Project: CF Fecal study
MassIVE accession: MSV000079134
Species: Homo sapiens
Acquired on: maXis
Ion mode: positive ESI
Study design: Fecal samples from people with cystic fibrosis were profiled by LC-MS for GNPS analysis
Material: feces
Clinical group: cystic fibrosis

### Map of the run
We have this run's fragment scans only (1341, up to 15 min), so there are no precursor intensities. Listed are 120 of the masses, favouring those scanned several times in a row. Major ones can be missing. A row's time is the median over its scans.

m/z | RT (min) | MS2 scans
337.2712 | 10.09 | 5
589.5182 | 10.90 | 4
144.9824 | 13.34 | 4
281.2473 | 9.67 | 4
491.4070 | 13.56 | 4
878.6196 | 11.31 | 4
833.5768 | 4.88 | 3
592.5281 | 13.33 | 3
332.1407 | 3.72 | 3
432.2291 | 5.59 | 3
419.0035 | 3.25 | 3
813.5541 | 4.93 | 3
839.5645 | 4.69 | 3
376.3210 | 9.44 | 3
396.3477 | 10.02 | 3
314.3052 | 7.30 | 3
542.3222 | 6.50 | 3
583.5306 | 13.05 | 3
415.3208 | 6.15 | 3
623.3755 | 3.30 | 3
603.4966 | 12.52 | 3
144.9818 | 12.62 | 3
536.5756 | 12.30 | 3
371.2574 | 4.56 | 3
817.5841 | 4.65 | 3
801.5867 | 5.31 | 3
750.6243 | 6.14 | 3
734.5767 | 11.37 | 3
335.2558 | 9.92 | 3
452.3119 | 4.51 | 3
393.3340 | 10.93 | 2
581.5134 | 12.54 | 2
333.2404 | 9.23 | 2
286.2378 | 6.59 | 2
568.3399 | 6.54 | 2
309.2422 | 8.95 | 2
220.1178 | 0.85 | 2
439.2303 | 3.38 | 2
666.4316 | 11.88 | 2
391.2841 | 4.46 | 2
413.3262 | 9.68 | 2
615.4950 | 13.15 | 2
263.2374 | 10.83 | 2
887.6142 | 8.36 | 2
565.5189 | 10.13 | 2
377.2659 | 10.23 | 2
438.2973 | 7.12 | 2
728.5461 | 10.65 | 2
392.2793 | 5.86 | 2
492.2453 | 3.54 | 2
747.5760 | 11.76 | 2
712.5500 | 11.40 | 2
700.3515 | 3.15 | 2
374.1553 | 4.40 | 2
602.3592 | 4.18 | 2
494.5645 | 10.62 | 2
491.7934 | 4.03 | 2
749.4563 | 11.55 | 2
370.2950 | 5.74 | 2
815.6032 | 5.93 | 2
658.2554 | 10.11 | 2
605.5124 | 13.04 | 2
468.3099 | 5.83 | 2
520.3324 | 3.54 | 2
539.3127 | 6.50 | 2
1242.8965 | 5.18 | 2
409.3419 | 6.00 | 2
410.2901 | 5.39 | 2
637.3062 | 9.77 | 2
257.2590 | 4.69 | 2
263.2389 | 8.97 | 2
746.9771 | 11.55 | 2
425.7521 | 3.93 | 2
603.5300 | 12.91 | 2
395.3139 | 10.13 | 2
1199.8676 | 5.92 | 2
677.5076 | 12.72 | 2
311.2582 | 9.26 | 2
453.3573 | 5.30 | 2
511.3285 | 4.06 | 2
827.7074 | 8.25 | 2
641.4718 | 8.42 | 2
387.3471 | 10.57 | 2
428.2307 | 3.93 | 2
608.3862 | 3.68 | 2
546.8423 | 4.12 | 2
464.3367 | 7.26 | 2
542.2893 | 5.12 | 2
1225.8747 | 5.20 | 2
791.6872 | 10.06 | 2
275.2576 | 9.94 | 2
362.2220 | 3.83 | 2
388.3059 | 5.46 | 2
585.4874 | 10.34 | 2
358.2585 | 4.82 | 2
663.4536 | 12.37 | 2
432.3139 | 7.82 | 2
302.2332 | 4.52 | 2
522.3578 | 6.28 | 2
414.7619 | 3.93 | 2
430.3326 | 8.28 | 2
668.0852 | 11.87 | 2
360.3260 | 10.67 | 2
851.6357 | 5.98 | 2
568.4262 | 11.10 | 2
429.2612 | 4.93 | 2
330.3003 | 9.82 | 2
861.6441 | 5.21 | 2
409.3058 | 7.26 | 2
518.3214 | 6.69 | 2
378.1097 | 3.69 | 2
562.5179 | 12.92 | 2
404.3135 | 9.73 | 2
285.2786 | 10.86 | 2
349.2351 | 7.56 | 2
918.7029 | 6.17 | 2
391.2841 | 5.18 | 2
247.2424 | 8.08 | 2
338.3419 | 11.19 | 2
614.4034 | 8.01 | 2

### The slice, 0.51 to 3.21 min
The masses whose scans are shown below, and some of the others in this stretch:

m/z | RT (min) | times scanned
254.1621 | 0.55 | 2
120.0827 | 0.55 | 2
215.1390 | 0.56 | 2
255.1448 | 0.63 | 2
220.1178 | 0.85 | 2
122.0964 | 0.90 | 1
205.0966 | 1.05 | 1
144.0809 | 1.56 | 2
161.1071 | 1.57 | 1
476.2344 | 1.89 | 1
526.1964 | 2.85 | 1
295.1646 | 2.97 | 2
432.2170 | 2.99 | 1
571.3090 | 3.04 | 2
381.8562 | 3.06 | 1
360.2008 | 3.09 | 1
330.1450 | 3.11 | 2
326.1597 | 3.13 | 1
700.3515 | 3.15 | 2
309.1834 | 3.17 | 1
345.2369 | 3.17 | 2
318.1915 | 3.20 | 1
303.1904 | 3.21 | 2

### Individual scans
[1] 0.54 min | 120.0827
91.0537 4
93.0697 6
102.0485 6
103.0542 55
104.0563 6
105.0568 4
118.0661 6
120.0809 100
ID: Ion formula C8H10N+; adduct and structure open.
Fragment ions:
m/z 120.0809 precursor
m/z 103.0542 C8H7+ (NH3 lost)
m/z 93.0697 C7H9+ (HCN lost)
m/z 91.0537 C7H7+ (CH3N lost)

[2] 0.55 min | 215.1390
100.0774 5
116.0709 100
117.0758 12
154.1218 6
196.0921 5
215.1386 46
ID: Ion C10H19N2O3+, likely [M+H]+ of C10H18N2O3; structure open. Class: Carboxylic acids and derivatives.
Fragment ions:
m/z 215.1386 precursor
m/z 154.1218 C9H16NO+ (CH3NO2 lost)
m/z 116.0709 C5H10NO2+ (C5H9NO lost)
Chance of each structure for C10H18N2O3 [M+H]+:
11% Valylproline, CC(C)C(N)C(=O)N1CCCC1C(=O)O
89% something else

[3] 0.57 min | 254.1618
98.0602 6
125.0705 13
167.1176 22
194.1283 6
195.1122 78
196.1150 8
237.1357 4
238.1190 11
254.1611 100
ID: Tentatively Verpacamide A, NC(N)=NCCCC1NC(=O)C2CCCN2C1=O or a related isomer (C11H19N5O2, [M+H]+). Class: Carboxylic acids and derivatives.
Fragment ions:
m/z 254.1611 precursor
m/z 195.1122 C10H15N2O2+ (CH5N3 lost)
m/z 194.1283 C10H16N3O+ (CH4N2O lost)
m/z 167.1176 C9H15N2O+ (C2H5N3O lost)
m/z 125.0705 C6H9N2O+ (C5H11N3O lost)
m/z 98.0602 C5H8NO+ (C6H12N4O lost)

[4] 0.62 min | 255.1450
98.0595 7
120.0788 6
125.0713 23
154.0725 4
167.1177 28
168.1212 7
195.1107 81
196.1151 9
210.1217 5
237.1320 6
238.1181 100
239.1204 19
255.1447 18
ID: Ion C11H19N4O3+, likely [M+H]+ of C11H18N4O3; structure open.
Fragment ions:
m/z 255.1447 precursor
m/z 238.1181 C11H16N3O3+ (NH3 lost)
m/z 167.1177 C9H15N2O+ (C2H4N2O2 lost)
m/z 125.0713 C6H9N2O+ (C5H10N2O2 lost)
m/z 98.0595 C5H8NO+ (C6H11N3O2 lost)
Chance of each structure for C11H18N4O3 [M+H]+:
22% NC(=O)NCCCC1NC(=O)C2CCCN2C1=O (in silico)
78% something else

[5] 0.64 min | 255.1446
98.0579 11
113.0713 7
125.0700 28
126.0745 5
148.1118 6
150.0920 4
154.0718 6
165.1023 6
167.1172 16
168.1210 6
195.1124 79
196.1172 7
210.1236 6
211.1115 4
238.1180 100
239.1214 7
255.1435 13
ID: Ion C11H19N4O3+, likely [M+H]+ of C11H18N4O3; structure open.
Fragment ions:
m/z 255.1435 precursor
m/z 238.1180 C11H16N3O3+ (NH3 lost)
m/z 210.1236 C10H16N3O2+ (CH3NO lost)
m/z 195.1124 C10H15N2O2+ (CH4N2O lost)
m/z 167.1172 C9H15N2O+ (C2H4N2O2 lost)
m/z 165.1023 C9H13N2O+ (C2H6N2O2 lost)
m/z 150.0920 C9H12NO+ (C2H7N3O2 lost)
m/z 148.1118 C10H14N+ (CH5N3O3 lost)
m/z 125.0700 C6H9N2O+ (C5H10N2O2 lost)
m/z 113.0713 C5H9N2O+ (C6H10N2O2 lost)
Chance of each structure for C11H18N4O3 [M+H]+:
22% NC(=O)NCCCC1NC(=O)C2CCCN2C1=O (in silico)
78% something else

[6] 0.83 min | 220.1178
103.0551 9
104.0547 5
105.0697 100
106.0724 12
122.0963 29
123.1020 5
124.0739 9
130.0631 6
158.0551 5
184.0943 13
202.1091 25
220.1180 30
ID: [M+H]+ of C9H17NO5; best candidate, uncertain: pantothenic acid, CC(C)(CO)C(O)C(=O)NCCC(=O)O. This spectrum alone may not be enough to confirm it.
Fragment ions:
m/z 220.1180 precursor
m/z 122.0963 C8H12N+
m/z 105.0697 C8H9+
Chance of each structure for C9H17NO5 [M+H]+:
50% pantothenic acid, CC(C)(CO)C(O)C(=O)NCCC(=O)O
50% something else

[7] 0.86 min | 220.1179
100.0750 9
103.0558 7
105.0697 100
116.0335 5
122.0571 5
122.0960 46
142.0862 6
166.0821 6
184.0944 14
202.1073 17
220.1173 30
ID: Ion C9H18NO5+, likely [M+H]+ of C9H17NO5; structure open.
Fragment ions:
m/z 220.1173 precursor
m/z 202.1073 C9H16NO4+ (H2O lost)
m/z 142.0862 C7H12NO2+ (C2H6O3 lost)
m/z 122.0960 C8H12N+
m/z 116.0335 C4H6NO3+ (C5H12O2 lost)
m/z 105.0697 C8H9+
m/z 100.0750 C5H10NO+ (C4H8O4 lost)

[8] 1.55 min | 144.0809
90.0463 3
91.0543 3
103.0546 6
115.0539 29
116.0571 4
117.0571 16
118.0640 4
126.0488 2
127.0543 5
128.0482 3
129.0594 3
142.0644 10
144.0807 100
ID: Ion formula C10H10N+; adduct and structure open. Class: Indoles and derivatives.
Fragment ions:
m/z 144.0807 precursor
m/z 127.0543 C10H7+ (NH3 lost)
m/z 118.0640 C8H8N+ (C2H2 lost)
m/z 117.0571 C8H7N+•
m/z 115.0539 C9H7+ (CH3N lost)
m/z 103.0546 C8H7+ (C2H3N lost)
m/z 91.0543 C7H7+ (C3H3N lost)

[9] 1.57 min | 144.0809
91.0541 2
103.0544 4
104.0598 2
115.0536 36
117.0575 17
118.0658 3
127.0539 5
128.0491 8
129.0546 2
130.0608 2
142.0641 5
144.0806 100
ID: Ion formula C10H10N+; adduct and structure open. Class: Indoles and derivatives.
Fragment ions:
m/z 144.0806 precursor
m/z 128.0491 C9H6N+ (CH4 lost)
m/z 127.0539 C10H7+ (NH3 lost)
m/z 118.0658 C8H8N+ (C2H2 lost)
m/z 117.0575 C8H7N+•
m/z 115.0536 C9H7+ (CH3N lost)
m/z 103.0544 C8H7+ (C2H3N lost)
m/z 91.0541 C7H7+ (C3H3N lost)

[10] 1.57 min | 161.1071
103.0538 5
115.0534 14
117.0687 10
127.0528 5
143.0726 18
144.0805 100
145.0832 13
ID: [M+H]+ of C10H12N2, probably Tryptamine, NCCc1c[nH]c2ccccc12. Class: Indoles and derivatives.
Fragment ions:
m/z 144.0805 C10H10N+ (NH3 lost)
m/z 143.0726 C10H9N+•
m/z 117.0687 C9H9+ (CH4N2 lost)
m/z 115.0534 C9H7+ (CH6N2 lost)
m/z 103.0538 C8H7+ (C2H6N2 lost)
Chance of each structure for C10H12N2 [M+H]+:
83% Tryptamine, NCCc1c[nH]c2ccccc12
17% something else

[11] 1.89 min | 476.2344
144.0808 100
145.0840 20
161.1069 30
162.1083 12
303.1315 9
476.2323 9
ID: Fragments with one fitting formula: 161.1069 C10H13N2+, 144.0808 C10H10N+. Formula: undetermined. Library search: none.

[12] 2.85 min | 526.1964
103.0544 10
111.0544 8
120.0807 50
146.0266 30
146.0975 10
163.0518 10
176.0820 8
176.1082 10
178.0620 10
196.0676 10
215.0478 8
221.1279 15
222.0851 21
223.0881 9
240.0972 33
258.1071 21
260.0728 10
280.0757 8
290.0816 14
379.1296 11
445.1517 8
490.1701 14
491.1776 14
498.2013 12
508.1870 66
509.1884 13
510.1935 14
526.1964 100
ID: Mass differences fit H2O to 508.1870, CO to 498.2013. Fragments with one fitting formula: 120.0807 C8H10N+, 111.0544 C5H7N2O+, 103.0544 C8H7+. Possible markers: 120.0807 (phenylalanine immonium). Formula: undetermined. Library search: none.

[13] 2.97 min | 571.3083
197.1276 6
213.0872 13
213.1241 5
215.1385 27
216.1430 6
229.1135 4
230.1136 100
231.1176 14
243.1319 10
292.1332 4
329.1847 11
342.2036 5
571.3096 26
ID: Ion C25H43N6O9+, likely [M+H]+ of C25H42N6O9; structure open. Class: Polypeptides.
Fragment ions:
m/z 571.3096 precursor
m/z 329.1847 C19H25N2O3+
m/z 292.1332 C19H18NO2+
m/z 243.1319 C9H17N5O3+•
m/z 230.1136 C9H16N3O4+
m/z 229.1135 C5H17N4O6+
m/z 215.1385 C10H19N2O3+
m/z 213.1241 C10H17N2O3+
m/z 197.1276 C10H17N2O2+
Chance of each structure for C25H42N6O9 [M+H]+:
49% CCC(C)C(NC(=O)C(N)CCC(=O)O)C(=O)NC(C(=O)N1CCCC1C(=O)NC(CC(N)=O)C(=O)O)C(C)C
51% something else

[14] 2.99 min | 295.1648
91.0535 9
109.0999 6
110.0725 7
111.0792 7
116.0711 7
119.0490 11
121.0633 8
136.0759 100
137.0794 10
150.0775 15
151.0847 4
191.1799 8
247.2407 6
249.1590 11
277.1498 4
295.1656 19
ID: Formula C15H22N2O4, ion [M+H]+. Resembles H-Tyr-Leu-OH (CC(C)CC(NC(=O)C(N)Cc1ccc(O)cc1)C(=O)O) but not peak for peak; possibly an isomer. The spectrum does not separate it from H-Tyr-Ile-OH (CCC(C)C(NC(=O)C(N)Cc1ccc(O)cc1)C(=O)O).
Fragment ions:
m/z 295.1656 precursor
m/z 249.1590 C14H21N2O2+ (CH2O2 lost)
m/z 136.0759 C8H10NO+ (C7H13NO3 lost)
m/z 119.0490 C8H7O+ (C7H16N2O3 lost)
m/z 91.0535 C7H7+

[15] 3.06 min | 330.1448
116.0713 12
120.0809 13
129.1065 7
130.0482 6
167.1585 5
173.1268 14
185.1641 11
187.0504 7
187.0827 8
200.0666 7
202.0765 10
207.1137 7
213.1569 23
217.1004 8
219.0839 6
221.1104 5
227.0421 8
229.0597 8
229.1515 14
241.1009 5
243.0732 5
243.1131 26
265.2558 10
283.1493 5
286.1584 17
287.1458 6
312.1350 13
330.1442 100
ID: Ion C17H20N3O4+, likely [M+H]+ of C17H19N3O4; structure open.

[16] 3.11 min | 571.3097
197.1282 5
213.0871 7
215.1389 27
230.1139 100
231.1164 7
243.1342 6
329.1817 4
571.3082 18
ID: Ion C25H43N6O9+, likely [M+H]+ of C25H42N6O9; structure open.
Fragment ions:
m/z 571.3082 precursor
m/z 230.1139 C9H16N3O4+
m/z 215.1389 C10H19N2O3+
m/z 197.1282 C10H17N2O2+
Chance of each structure for C25H42N6O9 [M+H]+:
49% CCC(C)C(NC(=O)C(N)CCC(=O)O)C(=O)NC(C(=O)N1CCCC1C(=O)NC(CC(N)=O)C(=O)O)C(C)C
51% something else

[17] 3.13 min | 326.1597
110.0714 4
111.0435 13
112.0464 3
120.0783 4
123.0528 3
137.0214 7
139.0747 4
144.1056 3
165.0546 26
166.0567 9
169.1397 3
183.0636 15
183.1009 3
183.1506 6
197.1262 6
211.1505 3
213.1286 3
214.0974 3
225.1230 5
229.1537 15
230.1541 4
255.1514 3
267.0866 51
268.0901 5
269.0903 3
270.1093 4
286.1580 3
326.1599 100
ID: Best ion formula, uncertain: C16H24NO6+.
Fragment ions:
m/z 326.1599 precursor
m/z 267.0866 C13H15O6+ (C3H9N lost)
m/z 183.1009 C10H15O3+ (C6H9NO3 lost)
m/z 165.0546 C9H9O3+ (C7H15NO3 lost)
m/z 139.0747 C8H11O2+ (C8H13NO4 lost)
m/z 111.0435 C6H7O2+

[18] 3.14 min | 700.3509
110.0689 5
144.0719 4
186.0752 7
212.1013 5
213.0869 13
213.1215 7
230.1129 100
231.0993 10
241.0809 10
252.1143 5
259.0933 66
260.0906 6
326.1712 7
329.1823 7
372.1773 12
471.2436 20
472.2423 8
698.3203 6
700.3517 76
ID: Ion C30H50N7O12+, likely [M+H]+ of C30H49N7O12; structure open. Class: Carboxylic acids and derivatives.
Fragment ions:
m/z 700.3517 precursor
m/z 329.1823 C14H25N4O5+
m/z 260.0906 C14H14NO4+
m/z 241.0809 C10H13N2O5+
m/z 231.0993 C10H11N6O+
m/z 230.1129 C9H16N3O4+
m/z 186.0752 C8H12NO4+
Chance of each structure for C30H49N7O12 [M+H]+:
49% CCC(C)C(NC(=O)C(CCC(=O)O)NC(=O)C(N)CCC(=O)O)C(=O)NC(C(=O)N1CCCC1C(=O)NC(CC(N)=O)C(=O)O)C(C)C
51% something else

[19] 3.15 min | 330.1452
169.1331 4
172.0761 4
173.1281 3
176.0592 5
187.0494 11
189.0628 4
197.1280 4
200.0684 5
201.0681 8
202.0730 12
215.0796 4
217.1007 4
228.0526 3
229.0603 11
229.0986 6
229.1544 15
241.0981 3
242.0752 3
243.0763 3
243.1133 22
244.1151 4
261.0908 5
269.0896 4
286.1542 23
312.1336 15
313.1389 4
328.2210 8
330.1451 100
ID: Ion C17H20N3O4+, likely [M+H]+ of C17H19N3O4; structure open.
Fragment ions:
m/z 330.1451 precursor
m/z 312.1336 C17H18N3O3+ (H2O lost)
m/z 286.1542 C16H20N3O2+ (CO2 lost)
m/z 261.0908 C16H11N3O+•
m/z 243.1133 C14H15N2O2+ (C3H5NO2 lost)
m/z 243.0763 C13H11N2O3+ (C4H9NO lost)
m/z 241.0981 C14H13N2O2+ (C3H7NO2 lost)
m/z 229.0603 C12H9N2O3+ (C5H11NO lost)
m/z 228.0526 C12H8N2O3+•
m/z 202.0730 C11H10N2O2+•
m/z 187.0494 C10H7N2O2+ (C7H13NO2 lost)
m/z 172.0761 C11H10NO+ (C6H10N2O3 lost)
Chance of each structure for C17H19N3O4 [M+H]+:
40% O=C(O)c1cn(C2CC2)c2cc(N3CCNCC3)c(O)cc2c1=O
7% O=C(O)c1cn(C2CC2)c2cc(N3CCNCC3)cc(O)c2c1=O (in silico)
53% something else

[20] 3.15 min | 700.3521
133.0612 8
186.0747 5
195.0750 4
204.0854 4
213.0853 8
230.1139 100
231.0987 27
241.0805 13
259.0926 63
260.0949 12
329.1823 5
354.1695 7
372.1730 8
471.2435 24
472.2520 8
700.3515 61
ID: Ion C30H50N7O12+, likely [M+H]+ of C30H49N7O12; structure open.
Fragment ions:
m/z 700.3515 precursor
m/z 329.1823 C14H25N4O5+
m/z 231.0987 C10H11N6O+
m/z 204.0854 C8H14NO5+
m/z 133.0612 C4H9N2O3+
Chance of each structure for C30H49N7O12 [M+H]+:
49% CCC(C)C(NC(=O)C(CCC(=O)O)NC(=O)C(N)CCC(=O)O)C(=O)NC(C(=O)N1CCCC1C(=O)NC(CC(N)=O)C(=O)O)C(C)C
51% something else

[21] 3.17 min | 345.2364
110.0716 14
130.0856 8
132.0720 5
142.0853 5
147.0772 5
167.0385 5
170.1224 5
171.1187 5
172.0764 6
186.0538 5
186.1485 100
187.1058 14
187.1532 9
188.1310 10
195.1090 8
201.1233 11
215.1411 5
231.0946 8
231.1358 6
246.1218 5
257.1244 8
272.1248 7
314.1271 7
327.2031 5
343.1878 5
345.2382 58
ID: Best ion formula, uncertain: C17H33N2O5+. A better scan would help confirm this.
Fragment ions:
m/z 345.2382 precursor
m/z 201.1233 C9H17N2O3+ (C8H16O2 lost)
m/z 186.1485 C10H20NO2+ (C7H13NO3 lost)
m/z 172.0764 C11H10NO+
m/z 147.0772 C5H11N2O3+ (C12H22O2 lost)
m/z 142.0853 C7H12NO2+
m/z 130.0856 C6H12NO2+

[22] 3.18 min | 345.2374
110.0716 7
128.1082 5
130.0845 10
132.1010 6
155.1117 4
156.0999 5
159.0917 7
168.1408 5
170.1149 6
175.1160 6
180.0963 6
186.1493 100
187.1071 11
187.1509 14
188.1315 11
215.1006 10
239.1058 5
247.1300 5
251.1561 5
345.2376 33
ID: Ion C17H33N2O5+, likely [M+H]+ of C17H32N2O5; structure open. Class: Carboxylic acids and derivatives. A better scan would help confirm this.
Fragment ions:
m/z 345.2376 precursor
m/z 247.1300 C10H19N2O5+ (C7H14 lost)
m/z 188.1315 C12H16N2+•
m/z 187.1071 C8H15N2O3+ (C9H18O2 lost)
m/z 186.1493 C10H20NO2+ (C7H13NO3 lost)
m/z 159.0917 C10H11N2+
m/z 132.1010 C6H14NO2+

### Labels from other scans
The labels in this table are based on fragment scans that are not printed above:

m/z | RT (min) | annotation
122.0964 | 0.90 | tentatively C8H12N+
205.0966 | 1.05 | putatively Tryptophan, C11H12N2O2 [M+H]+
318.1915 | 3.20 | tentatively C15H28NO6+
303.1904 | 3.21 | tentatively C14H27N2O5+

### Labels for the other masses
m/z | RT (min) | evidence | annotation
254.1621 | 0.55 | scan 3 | tentatively Verpacamide A or an isomer, C11H19N5O2 [M+H]+
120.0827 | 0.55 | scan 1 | C8H10N+
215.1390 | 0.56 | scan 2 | probably C10H18N2O3 [M+H]+
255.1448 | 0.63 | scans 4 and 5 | probably C11H18N4O3 [M+H]+
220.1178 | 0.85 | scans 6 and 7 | tentatively pantothenic acid, C9H17NO5 [M+H]+
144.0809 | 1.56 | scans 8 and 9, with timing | probably [M+H-NH3]+ of the molecule that gives 161.1071 (likely Tryptamine)
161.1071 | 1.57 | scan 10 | likely Tryptamine, C10H12N2 [M+H]+
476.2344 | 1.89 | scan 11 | unknown
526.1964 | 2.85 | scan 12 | unknown
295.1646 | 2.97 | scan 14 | tentatively H-Tyr-Leu-OH or an isomer, C15H22N2O4 [M+H]+
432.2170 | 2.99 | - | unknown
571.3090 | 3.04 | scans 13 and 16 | probably C25H42N6O9 [M+H]+
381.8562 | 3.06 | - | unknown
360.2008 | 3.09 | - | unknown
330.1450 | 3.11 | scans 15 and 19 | probably C17H19N3O4 [M+H]+
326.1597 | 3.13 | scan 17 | tentatively C16H24NO6+
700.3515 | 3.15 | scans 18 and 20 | probably C30H49N7O12 [M+H]+
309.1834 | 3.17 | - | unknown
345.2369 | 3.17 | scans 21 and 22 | probably C17H32N2O5 [M+H]+

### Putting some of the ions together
- At 1.57 min, 2 masses probably come from one molecule, likely Tryptamine (C10H12N2): 161.1071 [M+H]+ and 144.0809 [M+H-NH3]+.